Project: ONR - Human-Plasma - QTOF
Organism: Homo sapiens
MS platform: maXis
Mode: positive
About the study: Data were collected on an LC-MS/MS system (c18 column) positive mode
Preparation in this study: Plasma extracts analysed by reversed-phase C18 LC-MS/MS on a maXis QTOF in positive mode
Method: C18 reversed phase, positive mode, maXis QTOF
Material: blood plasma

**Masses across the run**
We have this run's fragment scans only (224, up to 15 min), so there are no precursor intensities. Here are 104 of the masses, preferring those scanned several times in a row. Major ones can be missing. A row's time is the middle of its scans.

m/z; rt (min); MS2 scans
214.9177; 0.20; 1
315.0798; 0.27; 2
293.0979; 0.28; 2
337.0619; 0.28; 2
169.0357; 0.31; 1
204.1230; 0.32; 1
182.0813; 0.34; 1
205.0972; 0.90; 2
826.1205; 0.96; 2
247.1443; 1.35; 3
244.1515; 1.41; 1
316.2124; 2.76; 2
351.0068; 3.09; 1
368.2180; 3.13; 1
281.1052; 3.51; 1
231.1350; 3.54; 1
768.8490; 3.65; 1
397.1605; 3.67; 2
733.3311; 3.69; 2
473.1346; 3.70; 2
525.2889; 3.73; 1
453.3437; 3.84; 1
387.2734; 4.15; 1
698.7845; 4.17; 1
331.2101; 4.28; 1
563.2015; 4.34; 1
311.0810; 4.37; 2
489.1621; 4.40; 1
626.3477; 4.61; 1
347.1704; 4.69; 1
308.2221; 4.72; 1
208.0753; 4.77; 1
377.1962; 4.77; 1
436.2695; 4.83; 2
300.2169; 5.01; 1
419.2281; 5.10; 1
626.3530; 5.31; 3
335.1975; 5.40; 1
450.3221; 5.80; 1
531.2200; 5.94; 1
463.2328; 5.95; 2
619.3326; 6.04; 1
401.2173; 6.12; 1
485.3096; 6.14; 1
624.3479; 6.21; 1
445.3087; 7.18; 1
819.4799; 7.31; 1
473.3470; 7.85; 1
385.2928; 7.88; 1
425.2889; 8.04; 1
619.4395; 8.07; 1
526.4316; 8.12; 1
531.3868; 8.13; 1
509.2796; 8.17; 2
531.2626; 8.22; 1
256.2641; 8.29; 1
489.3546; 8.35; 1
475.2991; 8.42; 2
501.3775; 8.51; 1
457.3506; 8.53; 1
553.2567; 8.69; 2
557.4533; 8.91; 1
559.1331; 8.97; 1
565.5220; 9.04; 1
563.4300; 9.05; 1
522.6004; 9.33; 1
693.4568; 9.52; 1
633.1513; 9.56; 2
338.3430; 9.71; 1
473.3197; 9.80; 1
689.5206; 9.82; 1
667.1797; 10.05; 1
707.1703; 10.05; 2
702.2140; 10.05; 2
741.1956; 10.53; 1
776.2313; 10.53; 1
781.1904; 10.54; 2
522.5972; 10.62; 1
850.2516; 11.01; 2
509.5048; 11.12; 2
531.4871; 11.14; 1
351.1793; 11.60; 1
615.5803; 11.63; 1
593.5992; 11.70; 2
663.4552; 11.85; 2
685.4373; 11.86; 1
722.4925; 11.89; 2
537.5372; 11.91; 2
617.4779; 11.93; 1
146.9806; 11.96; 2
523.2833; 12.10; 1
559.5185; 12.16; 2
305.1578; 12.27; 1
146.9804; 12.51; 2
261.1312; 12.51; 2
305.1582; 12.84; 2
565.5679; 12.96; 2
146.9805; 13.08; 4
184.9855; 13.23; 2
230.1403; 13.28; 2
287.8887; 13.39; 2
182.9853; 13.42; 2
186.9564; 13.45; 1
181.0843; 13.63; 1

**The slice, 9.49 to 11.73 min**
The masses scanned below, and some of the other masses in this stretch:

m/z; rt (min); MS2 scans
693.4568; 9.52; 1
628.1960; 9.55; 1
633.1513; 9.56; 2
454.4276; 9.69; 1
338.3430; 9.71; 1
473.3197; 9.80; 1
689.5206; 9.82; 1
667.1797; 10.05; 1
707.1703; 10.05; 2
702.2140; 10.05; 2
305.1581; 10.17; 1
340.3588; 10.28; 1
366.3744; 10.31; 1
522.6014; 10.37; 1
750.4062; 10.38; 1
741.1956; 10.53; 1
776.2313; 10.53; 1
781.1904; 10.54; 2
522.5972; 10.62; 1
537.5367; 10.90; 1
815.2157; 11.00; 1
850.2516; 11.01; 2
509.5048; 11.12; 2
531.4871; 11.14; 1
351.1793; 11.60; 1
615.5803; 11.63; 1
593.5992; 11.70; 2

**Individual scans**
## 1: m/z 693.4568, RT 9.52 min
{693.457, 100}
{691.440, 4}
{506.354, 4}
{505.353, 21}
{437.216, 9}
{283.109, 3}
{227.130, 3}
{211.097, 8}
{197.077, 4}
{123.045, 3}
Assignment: Best ion formula, uncertain: C37H66NaO10+.
Peaks: 693.457 C37H66NaO10+ precursor | 505.353 C30H49O6+ | 437.216 C21H34NaO8+ | 211.097 C11H15O4+ | 123.045 C7H7O2+

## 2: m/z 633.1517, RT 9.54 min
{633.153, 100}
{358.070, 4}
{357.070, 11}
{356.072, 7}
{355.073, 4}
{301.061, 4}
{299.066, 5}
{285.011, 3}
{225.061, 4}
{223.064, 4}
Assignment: Not annotated.

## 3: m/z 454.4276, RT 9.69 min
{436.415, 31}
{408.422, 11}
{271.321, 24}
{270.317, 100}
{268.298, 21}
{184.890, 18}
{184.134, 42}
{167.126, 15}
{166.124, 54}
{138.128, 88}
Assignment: Mass differences fit CH2O2 to 408.422. Small ions: 138.128 C9H16N+.

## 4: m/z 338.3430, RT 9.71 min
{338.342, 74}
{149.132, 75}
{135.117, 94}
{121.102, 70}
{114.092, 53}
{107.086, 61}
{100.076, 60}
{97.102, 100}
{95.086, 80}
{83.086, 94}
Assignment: C22H44NO+; most likely C22H43NO as [M+H]+. No structure assigned. Confidence 0.97. Likely class: Fatty Acyls.
Peaks: 338.342 C22H44NO+ precursor | 149.132 C11H17+ | 135.117 C10H15+ | 121.102 C9H13+ | 114.092 C6H12NO+ | 107.086 C8H11+ | 100.076 C5H10NO+ | 97.102 C7H13+ | 95.086 C7H11+ | 83.086 C6H11+

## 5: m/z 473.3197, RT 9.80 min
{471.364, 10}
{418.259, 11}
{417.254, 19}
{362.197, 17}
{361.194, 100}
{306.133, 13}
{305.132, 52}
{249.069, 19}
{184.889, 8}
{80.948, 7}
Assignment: Ranked ion formulas (unconfirmed): C36H41+, score 0.19.

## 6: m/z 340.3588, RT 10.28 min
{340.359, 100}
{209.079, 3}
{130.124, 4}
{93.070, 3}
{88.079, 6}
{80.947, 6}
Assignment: Best ion formula, uncertain: C22H46NO+. A better scan would help confirm this.

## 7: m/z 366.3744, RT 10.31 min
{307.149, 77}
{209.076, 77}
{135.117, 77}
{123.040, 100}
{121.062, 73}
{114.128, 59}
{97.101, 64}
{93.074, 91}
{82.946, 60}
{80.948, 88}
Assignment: Best ion formula, uncertain: C24H48NO+. A better scan would help confirm this. Much of the strong signal is not assigned to this ion.

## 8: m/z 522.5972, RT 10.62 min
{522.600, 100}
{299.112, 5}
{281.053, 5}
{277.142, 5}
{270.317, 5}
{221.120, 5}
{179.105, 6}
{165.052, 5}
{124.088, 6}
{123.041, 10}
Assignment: Best ion formula, uncertain: C36H76N+.

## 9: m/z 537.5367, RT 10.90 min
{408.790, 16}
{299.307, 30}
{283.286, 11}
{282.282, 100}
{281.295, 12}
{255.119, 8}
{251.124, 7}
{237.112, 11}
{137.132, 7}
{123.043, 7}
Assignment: Best ion formula, uncertain: C34H69N2O2+.

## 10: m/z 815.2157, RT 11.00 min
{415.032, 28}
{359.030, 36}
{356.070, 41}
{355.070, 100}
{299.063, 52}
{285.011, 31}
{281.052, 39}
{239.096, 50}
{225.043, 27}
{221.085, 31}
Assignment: Unknown.

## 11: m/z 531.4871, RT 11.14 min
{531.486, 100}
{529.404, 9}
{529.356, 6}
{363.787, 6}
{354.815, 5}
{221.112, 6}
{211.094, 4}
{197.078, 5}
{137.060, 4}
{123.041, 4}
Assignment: Ion formula C32H64N2NaO2+; adduct and structure open. This ion alone may not settle the call.

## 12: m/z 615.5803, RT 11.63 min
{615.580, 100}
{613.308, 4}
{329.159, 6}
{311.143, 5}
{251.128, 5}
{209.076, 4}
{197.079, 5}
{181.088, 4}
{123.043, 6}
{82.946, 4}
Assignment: Best ion formula, uncertain: C38H76N2NaO2+. This ion alone may not settle the call.

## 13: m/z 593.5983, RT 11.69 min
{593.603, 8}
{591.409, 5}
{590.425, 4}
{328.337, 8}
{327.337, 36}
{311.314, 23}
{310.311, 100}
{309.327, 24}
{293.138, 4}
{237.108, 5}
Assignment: Tentatively CCCCCCCCCCCCCCCCCC(=O)NCCNC(=O)CCCCCCCCCCCCCCCCC or a related isomer (C38H76N2O2, [M+H]+). A better scan would help confirm this. Confidence 0.63.
Peaks: 593.603 C38H77N2O2+ precursor | 327.337 C20H43N2O+ | 310.311 C20H40NO+ | 309.327 C20H41N2+

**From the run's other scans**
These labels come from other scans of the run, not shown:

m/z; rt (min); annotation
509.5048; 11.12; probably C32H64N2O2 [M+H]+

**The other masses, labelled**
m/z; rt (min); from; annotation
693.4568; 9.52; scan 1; tentatively C37H66NaO10+
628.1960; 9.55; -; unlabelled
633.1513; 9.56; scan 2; unlabelled
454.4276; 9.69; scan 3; unlabelled
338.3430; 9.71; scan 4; probably C22H43NO [M+H]+
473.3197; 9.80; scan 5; unlabelled
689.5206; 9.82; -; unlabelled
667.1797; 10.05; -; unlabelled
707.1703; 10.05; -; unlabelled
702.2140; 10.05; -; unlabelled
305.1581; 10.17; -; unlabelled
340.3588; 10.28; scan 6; tentatively C22H46NO+
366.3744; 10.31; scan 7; tentatively C24H48NO+ (the spectrum may be mixed)
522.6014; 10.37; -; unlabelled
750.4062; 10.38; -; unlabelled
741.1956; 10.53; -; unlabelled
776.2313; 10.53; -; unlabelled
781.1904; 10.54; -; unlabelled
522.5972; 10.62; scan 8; tentatively C36H76N+
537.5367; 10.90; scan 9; tentatively C34H69N2O2+
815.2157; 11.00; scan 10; unlabelled
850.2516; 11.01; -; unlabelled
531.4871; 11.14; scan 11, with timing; probably [M+Na]+ of the molecule that gives 509.5048 (C32H64N2O2)
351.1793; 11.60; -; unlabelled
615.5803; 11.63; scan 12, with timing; probably [M+Na]+ of the molecule that gives 593.5992 (C38H76N2O2), usually a lab contaminant
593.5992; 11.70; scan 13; tentatively CCCCCCCCCCCCCCCCCC(=O)NCCNC(=O)CCCCCCCCCCCCCCCCC or an isomer, C38H76N2O2 [M+H]+, usually a lab contaminant

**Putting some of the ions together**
- At 11.12 min, 2 masses probably come from one molecule, C32H64N2O2: 509.5048 [M+H]+ and 531.4871 [M+Na]+.
- At 11.70 min, 2 masses probably come from one molecule, tentatively CCCCCCCCCCCCCCCCCC(=O)NCCNC(=O)CCCCCCCCCCCCCCCCC or an isomer (C38H76N2O2), usually a lab contaminant: 593.5992 [M+H]+ and 615.5803 [M+Na]+.